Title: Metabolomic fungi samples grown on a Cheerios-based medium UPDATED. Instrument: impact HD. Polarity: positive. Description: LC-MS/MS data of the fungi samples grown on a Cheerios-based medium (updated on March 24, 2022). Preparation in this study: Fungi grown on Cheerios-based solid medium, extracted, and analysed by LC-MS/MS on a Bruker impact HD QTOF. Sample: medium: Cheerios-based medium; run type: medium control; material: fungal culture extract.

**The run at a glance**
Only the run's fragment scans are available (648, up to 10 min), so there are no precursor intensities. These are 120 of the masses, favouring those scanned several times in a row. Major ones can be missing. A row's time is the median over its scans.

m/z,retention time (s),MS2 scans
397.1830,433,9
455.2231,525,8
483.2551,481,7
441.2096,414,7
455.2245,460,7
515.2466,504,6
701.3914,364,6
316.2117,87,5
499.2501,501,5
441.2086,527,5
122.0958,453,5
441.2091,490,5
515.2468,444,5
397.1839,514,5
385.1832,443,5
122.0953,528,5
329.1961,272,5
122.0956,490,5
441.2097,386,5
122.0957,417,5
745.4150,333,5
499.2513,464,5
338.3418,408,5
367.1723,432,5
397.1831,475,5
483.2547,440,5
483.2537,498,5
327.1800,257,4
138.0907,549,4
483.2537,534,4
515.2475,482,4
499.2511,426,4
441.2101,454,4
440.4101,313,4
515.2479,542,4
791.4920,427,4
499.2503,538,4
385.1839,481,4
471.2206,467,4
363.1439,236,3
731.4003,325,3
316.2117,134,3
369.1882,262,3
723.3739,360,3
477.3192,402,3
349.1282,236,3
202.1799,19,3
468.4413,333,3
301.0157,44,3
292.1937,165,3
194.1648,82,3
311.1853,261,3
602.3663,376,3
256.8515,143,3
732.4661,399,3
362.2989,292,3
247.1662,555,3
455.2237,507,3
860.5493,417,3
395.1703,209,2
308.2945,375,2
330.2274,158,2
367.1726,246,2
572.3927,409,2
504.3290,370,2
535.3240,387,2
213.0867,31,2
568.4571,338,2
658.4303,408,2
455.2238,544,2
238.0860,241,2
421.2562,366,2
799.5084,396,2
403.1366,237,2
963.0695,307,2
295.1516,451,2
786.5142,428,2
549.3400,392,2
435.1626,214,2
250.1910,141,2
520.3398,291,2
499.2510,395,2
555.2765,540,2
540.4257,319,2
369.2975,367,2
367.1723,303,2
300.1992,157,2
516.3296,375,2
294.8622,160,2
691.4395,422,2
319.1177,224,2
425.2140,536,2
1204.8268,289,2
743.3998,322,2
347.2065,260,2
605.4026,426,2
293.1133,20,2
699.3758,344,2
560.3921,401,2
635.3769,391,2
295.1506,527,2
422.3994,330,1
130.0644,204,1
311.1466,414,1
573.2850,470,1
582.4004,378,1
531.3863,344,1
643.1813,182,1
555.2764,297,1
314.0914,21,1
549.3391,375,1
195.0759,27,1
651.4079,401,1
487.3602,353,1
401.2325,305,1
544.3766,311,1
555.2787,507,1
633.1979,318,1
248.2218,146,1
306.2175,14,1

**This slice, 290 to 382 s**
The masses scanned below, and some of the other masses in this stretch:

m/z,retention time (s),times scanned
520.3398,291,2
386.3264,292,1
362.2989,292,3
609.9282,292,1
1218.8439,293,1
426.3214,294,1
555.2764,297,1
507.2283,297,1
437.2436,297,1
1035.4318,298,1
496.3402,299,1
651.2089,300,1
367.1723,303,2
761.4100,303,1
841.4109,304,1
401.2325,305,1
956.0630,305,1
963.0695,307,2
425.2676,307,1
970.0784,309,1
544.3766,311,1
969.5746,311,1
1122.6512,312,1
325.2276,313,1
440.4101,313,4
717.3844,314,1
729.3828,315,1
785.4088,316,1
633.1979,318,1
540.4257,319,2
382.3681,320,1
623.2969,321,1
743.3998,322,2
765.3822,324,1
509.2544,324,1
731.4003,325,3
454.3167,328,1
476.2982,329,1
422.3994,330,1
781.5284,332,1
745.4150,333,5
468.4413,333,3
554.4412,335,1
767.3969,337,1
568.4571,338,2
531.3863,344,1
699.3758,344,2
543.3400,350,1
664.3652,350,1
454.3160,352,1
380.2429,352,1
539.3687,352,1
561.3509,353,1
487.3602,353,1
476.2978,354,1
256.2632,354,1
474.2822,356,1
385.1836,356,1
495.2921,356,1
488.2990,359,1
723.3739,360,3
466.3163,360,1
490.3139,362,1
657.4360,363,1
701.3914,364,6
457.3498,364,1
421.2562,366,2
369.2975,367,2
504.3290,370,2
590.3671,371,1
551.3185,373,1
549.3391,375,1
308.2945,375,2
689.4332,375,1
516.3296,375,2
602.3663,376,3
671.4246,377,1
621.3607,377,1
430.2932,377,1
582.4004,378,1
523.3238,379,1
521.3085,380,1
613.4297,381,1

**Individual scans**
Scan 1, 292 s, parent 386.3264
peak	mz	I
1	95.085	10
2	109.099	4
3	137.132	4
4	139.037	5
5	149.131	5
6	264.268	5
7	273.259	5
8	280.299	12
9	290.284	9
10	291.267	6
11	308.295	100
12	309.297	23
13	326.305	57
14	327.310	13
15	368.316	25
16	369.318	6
The ion is C22H44NO4+.
Annotated peaks:
  368.316 = C22H42NO3+
  326.305 = C20H40NO2+
  308.295 = C20H38NO+
  291.267 = C20H35O+
  290.284 = C20H36N+
  280.299 = C19H38N+
  264.268 = C18H34N+
  149.131 = C11H17+
  137.132 = C10H17+
  95.085 = C7H11+

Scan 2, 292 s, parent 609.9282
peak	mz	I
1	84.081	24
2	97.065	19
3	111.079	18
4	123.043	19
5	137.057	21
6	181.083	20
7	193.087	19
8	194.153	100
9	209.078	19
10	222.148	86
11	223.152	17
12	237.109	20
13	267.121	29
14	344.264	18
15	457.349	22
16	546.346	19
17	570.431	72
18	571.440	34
By mass alone: 97.065 C6H9O+, 84.081 C5H10N+. Commonly read as 84.081 (lysine or pipecolate immonium), though other structures fit.

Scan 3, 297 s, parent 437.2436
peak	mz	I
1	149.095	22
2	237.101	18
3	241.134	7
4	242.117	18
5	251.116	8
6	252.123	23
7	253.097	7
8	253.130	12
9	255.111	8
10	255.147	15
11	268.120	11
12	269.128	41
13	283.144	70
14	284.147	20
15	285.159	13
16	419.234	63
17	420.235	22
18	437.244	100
The ion is C26H33N2O4+.
Annotated peaks:
  437.244 = C26H33N2O4+ (precursor)
  285.159 = C17H21N2O2+
  283.144 = C17H19N2O2+
  269.128 = C16H17N2O2+
  268.120 = C16H16N2O2+•
  255.147 = C16H19N2O+
  253.130 = C13H19NO4+•
  253.097 = C15H13N2O2+
  251.116 = C16H15N2O+
  242.117 = C15H16NO2+
  237.101 = C15H13N2O+
  149.095 = C10H13O+

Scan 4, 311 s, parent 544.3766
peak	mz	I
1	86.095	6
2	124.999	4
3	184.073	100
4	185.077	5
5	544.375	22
The ion is C29H55NO6P+.
Annotated peaks:
  544.375 = C29H55NO6P+ (precursor)
  184.073 = C5H15NO4P+
  124.999 = C2H6O4P+
  86.095 = C5H12N+
Structure candidates for C29H55NO6P [M]+, most likely first:
  CC1CC=CCCC=CCCCCCCCCCCCCC(OP(=O)(O)OCC[N+](C)(C)C)CC(=O)O1, p=0.11
  none of these, p=0.89

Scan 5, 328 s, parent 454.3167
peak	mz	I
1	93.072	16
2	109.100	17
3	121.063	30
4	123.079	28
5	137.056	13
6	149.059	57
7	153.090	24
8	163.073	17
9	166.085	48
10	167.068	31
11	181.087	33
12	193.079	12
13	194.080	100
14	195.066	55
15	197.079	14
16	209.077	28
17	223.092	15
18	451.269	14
Best ion formula, uncertain: C26H40N5O2+.
Annotated peaks:
  195.066 = C11H7N4+
  167.068 = C7H9N3O2+•
  166.085 = C9H12NO2+
  163.073 = C8H9N3O+•
  153.090 = C9H13O2+
  149.059 = C9H9O2+
  123.079 = C6H9N3+•
  121.063 = C8H9O+
  109.100 = C8H13+

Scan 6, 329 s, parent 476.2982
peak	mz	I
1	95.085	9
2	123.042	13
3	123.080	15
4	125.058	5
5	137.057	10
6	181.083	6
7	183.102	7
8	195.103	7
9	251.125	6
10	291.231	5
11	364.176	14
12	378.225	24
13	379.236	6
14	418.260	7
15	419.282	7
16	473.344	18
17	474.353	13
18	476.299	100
Best ion formula, uncertain: C25H43NNaO6+.
Annotated peaks:
  476.299 = C25H43NNaO6+ (precursor)
  291.231 = C19H31O2+
  251.125 = C12H20NaO4+
  195.103 = C14H13N+•
  183.102 = C10H15O3+
  181.083 = C8H14NaO3+
  125.058 = C5H10NaO2+
  123.080 = C8H11O+
  95.085 = C7H11+

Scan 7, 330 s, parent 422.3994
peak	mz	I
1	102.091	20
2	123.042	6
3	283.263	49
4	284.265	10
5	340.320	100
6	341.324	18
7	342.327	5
Candidate ion formulas, none certain: C27H52NO2+, score 0.83. Top candidate: [M+H]+ of C27H51NO2. If C27H52NO2+: peaks explained: 340.320 C21H42NO2+, 283.263 C18H35O2+, 102.091 C5H12NO+.

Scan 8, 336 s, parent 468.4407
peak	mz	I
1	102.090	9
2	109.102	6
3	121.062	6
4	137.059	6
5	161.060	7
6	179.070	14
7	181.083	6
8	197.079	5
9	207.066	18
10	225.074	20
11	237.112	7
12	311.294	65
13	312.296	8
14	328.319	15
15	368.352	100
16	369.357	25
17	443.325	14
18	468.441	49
Best ion formula, uncertain: C29H58NO3+.
Annotated peaks:
  468.441 = C29H58NO3+ (precursor)
  368.352 = C23H46NO2+
  328.319 = C20H42NO2+
  311.294 = C20H39O2+
  109.102 = C8H13+
  102.090 = C5H12NO+
Structure candidates for C29H57NO3 [M+H]+, most likely first:
  CCCCCCCCCCCCCCCCCC(=O)OCCN1C(C)(C)CC(O)CC1(C)C, p=0.15
  none of these, p=0.85

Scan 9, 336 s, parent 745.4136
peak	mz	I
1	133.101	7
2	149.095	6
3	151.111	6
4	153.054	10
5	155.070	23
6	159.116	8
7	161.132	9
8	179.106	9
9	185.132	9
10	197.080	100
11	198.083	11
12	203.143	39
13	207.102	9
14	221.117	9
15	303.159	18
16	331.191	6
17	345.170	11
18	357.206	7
By mass alone: 161.132 C12H17+, 159.116 C12H15+, 155.070 C8H11O3+, 153.054 C8H9O3+, 151.111 C10H15O+, 149.095 C10H13O+, 133.101 C10H13+.

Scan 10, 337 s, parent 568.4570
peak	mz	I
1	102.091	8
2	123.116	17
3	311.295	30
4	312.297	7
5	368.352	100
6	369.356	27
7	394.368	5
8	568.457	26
Likely formula C33H61NO6 ([M+H]+, ion C33H62NO6+).
Annotated peaks:
  568.457 = C33H62NO6+ (precursor)
  394.368 = C25H48NO2+
  368.352 = C23H46NO2+
  123.116 = C9H15+
  102.091 = C5H12NO+
Structure candidates for C33H61NO6 [M+H]+, most likely first:
  CCCCCCCCCCCCCCCCCC(=O)OCCN1C(C)(C)CC(OC(=O)CCC(=O)O)CC1(C)C (in silico), p=0.21
  none of these, p=0.79

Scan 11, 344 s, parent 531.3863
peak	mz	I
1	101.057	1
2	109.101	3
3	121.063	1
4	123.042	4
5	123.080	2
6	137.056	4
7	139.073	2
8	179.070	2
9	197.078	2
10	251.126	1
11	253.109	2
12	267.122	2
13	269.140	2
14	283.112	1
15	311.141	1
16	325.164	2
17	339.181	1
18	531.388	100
By mass alone: 123.080 C8H11O+, 109.101 C8H13+.

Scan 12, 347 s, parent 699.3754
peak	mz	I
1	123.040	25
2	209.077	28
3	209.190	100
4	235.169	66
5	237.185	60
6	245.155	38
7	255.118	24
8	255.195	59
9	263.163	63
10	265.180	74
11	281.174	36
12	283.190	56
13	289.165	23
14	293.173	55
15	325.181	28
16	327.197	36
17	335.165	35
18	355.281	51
Unassigned.

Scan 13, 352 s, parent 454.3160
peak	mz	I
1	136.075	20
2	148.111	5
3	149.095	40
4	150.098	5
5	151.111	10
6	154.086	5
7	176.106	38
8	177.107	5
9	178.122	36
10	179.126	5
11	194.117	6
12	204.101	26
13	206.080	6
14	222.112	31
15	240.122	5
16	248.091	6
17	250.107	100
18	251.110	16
Best ion formula, uncertain: C25H44NO6+. Another ion of the same compound would help confirm this.
Annotated peaks:
  248.091 = C13H14NO4+
  240.122 = C12H18NO4+
  222.112 = C12H16NO3+
  206.080 = C11H12NO3+
  204.101 = C12H14NO2+
  194.117 = C11H16NO2+
  178.122 = C11H16NO+
  176.106 = C11H14NO+
  154.086 = C8H12NO2+
  151.111 = C10H15O+
  149.095 = C10H13O+
  148.111 = C10H14N+
  136.075 = C8H10NO+

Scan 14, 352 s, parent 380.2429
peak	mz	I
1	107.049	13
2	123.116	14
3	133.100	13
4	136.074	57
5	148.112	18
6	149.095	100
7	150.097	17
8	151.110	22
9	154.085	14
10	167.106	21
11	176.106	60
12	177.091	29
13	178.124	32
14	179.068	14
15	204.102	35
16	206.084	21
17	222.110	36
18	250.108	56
By mass alone: 123.116 C9H15+, 107.049 C7H7O+.

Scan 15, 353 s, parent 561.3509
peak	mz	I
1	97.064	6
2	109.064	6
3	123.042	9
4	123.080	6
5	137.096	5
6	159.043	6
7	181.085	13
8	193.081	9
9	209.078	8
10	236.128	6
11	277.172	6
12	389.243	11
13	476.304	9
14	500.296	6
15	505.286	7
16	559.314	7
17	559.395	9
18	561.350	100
Precursor loses C4H8 to 505.286. By mass alone: 137.096 C9H13O+, 123.080 C8H11O+, 109.064 C7H9O+, 97.064 C6H9O+.

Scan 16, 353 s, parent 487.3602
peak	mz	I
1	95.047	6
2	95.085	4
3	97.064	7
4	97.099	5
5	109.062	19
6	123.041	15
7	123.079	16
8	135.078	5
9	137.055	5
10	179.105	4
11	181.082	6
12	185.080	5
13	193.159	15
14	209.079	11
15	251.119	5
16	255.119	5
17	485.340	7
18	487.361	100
By mass alone: 95.085 C7H11+.

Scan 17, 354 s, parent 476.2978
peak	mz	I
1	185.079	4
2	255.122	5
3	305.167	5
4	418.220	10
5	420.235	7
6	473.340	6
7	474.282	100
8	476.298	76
Best ion formula, uncertain: C25H43NNaO6+. This scan alone may not settle the call.

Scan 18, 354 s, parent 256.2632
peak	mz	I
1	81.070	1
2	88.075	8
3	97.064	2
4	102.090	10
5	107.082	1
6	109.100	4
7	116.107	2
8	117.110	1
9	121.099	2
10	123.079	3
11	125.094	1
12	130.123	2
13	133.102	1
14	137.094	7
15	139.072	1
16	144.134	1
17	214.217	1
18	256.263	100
Likely formula C16H33NO ([M+H]+, ion C16H34NO+). Class: Fatty Acyls.
Annotated peaks:
  256.263 = C16H34NO+ (precursor)
  214.217 = C13H28NO+
  130.123 = C7H16NO+
  116.107 = C6H14NO+
  109.100 = C8H13+
  102.090 = C5H12NO+
  97.064 = C6H9O+
  88.075 = C4H10NO+
  81.070 = C6H9+
Structure candidates for C16H33NO [M+H]+, most likely first:
  Palmitamide, CCCCCCCCCCCCCCCC(N)=O, p=0.49
  none of these, p=0.51

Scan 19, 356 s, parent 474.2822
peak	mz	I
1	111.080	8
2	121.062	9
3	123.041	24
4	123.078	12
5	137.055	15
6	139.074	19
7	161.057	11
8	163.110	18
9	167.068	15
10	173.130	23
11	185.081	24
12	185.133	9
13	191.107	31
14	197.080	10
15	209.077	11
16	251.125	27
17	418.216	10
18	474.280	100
By mass alone: 111.080 C7H11O+.

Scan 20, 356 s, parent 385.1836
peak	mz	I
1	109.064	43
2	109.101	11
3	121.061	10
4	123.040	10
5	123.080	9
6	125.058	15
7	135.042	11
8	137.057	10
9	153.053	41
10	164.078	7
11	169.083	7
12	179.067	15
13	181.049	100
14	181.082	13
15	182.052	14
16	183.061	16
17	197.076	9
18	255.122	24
By mass alone: 109.101 C8H13+.

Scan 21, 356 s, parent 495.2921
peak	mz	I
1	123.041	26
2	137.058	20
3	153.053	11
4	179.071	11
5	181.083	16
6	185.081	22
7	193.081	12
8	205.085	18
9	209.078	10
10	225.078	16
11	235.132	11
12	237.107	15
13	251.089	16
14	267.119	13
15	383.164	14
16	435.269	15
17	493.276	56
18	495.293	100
Precursor loses C2H4O2 to 435.269.

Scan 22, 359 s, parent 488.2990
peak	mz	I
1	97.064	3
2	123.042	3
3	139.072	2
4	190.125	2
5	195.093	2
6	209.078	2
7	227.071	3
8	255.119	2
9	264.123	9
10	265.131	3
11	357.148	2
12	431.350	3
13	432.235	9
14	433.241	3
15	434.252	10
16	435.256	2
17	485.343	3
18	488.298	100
Best ion formula, uncertain: C26H43NNaO6+. This scan alone may not settle the call.

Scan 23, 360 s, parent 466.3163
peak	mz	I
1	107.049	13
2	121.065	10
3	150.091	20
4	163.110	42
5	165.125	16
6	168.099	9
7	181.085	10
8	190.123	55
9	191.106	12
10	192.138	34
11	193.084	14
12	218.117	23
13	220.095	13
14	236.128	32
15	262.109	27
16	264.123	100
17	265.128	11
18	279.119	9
Best ion formula, uncertain: C26H44NO6+. This scan alone may not settle the call.
Annotated peaks:
  264.123 = C14H18NO4+
  220.095 = C12H14NO3+
  218.117 = C13H16NO2+
  193.084 = C11H13O3+
  192.138 = C12H18NO+
  191.106 = C12H15O2+
  181.085 = C10H13O3+
  150.091 = C9H12NO+
  121.065 = C8H9O+
  107.049 = C7H7O+

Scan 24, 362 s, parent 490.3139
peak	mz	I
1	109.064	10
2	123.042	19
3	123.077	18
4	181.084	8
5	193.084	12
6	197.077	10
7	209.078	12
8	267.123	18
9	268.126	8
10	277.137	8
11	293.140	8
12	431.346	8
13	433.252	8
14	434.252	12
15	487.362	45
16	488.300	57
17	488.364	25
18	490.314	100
No confident match or formula.

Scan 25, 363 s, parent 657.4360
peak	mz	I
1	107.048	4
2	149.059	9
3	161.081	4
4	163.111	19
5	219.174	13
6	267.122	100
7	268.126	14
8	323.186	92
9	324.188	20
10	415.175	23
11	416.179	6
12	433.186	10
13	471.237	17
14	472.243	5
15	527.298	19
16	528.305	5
[M+H]+ of C39H60O8; best candidate, uncertain: CC(C)(C)c1cc(CCC(=O)OCC(CO)(CO)COC(=O)CCc2cc(C(C)(C)C)c(O)c(C(C)(C)C)c2)cc(C(C)(C)C)c1O. Class: Benzene and substituted derivatives.
Annotated peaks:
  527.298 = C31H43O7+
  471.237 = C27H35O7+
  415.175 = C23H27O7+
  267.122 = C14H19O5+
  219.174 = C15H23O+
  163.111 = C11H15O+
  161.081 = C7H13O4+
  149.059 = C9H9O2+
  107.048 = C7H7O+
Structure candidates for C39H60O8 [M+H]+, most likely first:
  CC(C)(C)c1cc(CCC(=O)OCC(CO)(CO)COC(=O)CCc2cc(C(C)(C)C)c(O)c(C(C)(C)C)c2)cc(C(C)(C)C)c1O, p=0.65
  CC(C)(C)c1cc(CCC(=O)OCC(C)(COC(=O)CCc2cc(C(C)(C)C)c(O)c(C(C)(C)C)c2)C(O)O)cc(C(C)(C)C)c1O, p=0.07
  none of these, p=0.28

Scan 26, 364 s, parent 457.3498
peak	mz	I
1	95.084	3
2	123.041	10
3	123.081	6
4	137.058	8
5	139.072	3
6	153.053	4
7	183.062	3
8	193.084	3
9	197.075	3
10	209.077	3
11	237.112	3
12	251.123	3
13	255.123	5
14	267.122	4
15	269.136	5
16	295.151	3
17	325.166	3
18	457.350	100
No annotation.

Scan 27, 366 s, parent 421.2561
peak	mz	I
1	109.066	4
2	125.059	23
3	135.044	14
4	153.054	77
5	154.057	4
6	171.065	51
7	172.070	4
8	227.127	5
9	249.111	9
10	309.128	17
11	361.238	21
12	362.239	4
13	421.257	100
By mass alone: 153.054 C8H9O3+, 125.059 C7H9O2+.

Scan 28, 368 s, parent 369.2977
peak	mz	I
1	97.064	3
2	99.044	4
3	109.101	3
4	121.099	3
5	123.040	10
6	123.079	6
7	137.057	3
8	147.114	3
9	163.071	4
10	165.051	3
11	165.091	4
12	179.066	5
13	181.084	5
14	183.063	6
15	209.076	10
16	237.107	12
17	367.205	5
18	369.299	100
By mass alone: 165.091 C10H13O2+, 109.101 C8H13+, 99.044 C5H7O2+.

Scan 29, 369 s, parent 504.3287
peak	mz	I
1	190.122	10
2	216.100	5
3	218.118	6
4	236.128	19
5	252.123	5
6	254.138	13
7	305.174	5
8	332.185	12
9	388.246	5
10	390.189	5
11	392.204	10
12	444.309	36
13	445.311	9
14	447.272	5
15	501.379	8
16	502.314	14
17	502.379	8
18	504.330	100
Best ion formula, uncertain: C27H47NNaO6+.
Annotated peaks:
  504.330 = C27H47NNaO6+ (precursor)
  447.272 = C24H40NaO6+
  444.309 = C27H42NO4+
  392.204 = C19H31NNaO6+
  305.174 = C18H25O4+
  254.138 = C13H20NO4+
  252.123 = C13H18NO4+
  236.128 = C13H18NO3+
  216.100 = C13H14NO2+
  190.122 = C12H16NO+

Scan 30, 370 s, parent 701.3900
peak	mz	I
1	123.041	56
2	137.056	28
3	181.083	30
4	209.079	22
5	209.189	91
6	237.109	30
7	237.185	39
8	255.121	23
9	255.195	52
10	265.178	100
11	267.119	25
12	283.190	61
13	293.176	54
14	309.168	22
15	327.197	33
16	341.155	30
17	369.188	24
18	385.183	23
Candidate ion formulas, none certain: C38H52F3N4O5+, score 0.22.

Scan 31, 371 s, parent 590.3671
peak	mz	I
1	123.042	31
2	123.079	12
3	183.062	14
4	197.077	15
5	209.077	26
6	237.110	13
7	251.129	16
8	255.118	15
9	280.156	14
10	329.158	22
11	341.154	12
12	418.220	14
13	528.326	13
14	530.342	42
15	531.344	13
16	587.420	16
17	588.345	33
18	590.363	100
Precursor loses C2H4O2 to 530.342.

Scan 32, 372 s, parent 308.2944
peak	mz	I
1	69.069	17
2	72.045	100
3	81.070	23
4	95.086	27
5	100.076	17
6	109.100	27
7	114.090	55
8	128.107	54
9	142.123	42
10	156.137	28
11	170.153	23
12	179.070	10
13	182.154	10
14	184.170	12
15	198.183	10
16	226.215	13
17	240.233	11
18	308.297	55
By mass alone: 170.153 C10H20NO+, 128.107 C7H14NO+, 95.086 C7H11+, 81.070 C6H9+, 72.045 C3H6NO+, 69.069 C5H9+.

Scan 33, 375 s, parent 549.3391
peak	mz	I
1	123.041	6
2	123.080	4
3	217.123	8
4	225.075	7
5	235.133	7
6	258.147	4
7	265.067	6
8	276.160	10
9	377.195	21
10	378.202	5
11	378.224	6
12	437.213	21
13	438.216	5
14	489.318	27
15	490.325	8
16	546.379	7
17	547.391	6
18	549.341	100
Best ion formula, uncertain: C29H50NaO8+.
Annotated peaks:
  549.341 = C29H50NaO8+ (precursor)
  490.325 = C27H47NaO6+•
  489.318 = C27H46NaO6+
  437.213 = C21H34NaO8+
  265.067 = C11H14NaO6+
  235.133 = C14H19O3+
  225.075 = C11H13O5+
  123.080 = C8H11O+

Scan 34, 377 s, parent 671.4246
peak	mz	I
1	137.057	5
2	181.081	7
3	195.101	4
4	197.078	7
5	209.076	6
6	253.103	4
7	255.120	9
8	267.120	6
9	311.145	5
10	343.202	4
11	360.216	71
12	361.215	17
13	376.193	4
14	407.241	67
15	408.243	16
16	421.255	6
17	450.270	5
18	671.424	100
Candidate ion formulas, none certain: C36H60N2NaO8+, score 0.12.

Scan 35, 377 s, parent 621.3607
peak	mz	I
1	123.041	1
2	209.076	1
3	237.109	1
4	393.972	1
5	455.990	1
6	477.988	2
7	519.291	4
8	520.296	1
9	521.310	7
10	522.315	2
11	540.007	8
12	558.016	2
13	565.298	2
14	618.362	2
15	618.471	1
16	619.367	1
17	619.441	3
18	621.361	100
Precursor loses C4H8 to 565.298.

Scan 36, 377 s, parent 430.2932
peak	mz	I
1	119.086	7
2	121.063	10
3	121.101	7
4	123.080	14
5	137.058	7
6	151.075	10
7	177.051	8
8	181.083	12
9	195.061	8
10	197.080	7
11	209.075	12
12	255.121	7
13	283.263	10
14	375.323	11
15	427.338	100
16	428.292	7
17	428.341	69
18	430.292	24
Best ion formula, uncertain: C26H40NO4+. This scan alone may not settle the call. Much of the strong signal is not assigned to this ion.

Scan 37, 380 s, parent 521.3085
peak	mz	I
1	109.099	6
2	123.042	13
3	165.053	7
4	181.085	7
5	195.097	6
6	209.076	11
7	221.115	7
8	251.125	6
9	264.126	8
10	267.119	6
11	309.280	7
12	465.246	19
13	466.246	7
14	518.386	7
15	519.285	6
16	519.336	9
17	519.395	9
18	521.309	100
The ion is C27H46NaO8+. This scan alone may not settle the call.

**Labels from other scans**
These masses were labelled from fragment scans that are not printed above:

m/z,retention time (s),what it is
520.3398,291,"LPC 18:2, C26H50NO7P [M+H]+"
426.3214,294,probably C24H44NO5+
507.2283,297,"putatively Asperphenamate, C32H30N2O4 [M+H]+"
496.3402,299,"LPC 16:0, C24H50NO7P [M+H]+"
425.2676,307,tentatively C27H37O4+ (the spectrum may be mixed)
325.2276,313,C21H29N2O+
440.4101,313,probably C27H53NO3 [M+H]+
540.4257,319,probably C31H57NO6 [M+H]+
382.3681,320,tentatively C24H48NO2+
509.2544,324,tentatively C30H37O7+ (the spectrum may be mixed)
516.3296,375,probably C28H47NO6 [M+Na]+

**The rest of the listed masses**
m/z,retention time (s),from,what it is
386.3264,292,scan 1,C22H44NO4+
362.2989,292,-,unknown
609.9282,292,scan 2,unknown
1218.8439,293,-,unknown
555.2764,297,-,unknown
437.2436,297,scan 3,C26H33N2O4+
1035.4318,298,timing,probably [2M+Na]+ of the molecule that gives 507.2283 (putatively Asperphenamate)
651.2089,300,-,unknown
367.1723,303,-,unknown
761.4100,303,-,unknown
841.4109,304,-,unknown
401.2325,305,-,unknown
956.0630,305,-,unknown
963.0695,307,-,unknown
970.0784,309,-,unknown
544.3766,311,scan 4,C29H55NO6P+
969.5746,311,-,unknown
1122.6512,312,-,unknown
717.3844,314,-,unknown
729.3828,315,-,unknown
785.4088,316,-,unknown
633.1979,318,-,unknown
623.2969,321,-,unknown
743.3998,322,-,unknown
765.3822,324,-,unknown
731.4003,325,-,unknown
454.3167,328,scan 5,tentatively C26H40N5O2+
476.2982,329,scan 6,tentatively C25H43NNaO6+
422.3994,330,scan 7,unknown
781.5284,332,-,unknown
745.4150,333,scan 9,unknown
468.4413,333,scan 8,tentatively C29H58NO3+
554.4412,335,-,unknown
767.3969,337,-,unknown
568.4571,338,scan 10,probably C33H61NO6 [M+H]+
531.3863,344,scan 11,unknown
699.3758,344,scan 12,unknown
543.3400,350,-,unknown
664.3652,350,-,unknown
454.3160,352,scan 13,tentatively C25H44NO6+
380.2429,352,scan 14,unknown
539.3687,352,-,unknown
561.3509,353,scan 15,unknown
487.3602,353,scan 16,unknown
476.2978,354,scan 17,tentatively C25H43NNaO6+
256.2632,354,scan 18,probably C16H33NO [M+H]+
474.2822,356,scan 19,unknown
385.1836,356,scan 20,unknown
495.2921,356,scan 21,unknown
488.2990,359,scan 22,tentatively C26H43NNaO6+
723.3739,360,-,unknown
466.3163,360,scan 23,tentatively C26H44NO6+
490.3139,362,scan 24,unknown
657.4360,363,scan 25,"tentatively CC(C)(C)c1cc(CCC(=O)OCC(CO)(CO)COC(=O)CCc2cc(C(C)(C)C)c(O)c(C(C)(C)C)c2)cc(C(C)(C)C)c1O, C39H60O8 [M+H]+, usually a lab contaminant"
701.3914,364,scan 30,unknown
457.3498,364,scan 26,unknown
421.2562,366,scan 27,unknown
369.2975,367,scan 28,unknown
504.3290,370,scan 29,tentatively C27H47NNaO6+
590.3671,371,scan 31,unknown
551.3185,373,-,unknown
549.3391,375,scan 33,tentatively C29H50NaO8+
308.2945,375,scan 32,unknown
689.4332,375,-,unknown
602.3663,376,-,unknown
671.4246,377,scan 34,unknown
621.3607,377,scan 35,unknown
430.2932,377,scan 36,tentatively C26H40NO4+ (the spectrum may be mixed)
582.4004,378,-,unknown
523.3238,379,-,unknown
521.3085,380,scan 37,probably C27H46NaO8+
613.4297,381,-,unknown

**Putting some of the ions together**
- At 297 s, 2 masses probably come from one molecule, putatively Asperphenamate (C32H30N2O4): 507.2283 [M+H]+ and 1035.4318 [2M+Na]+.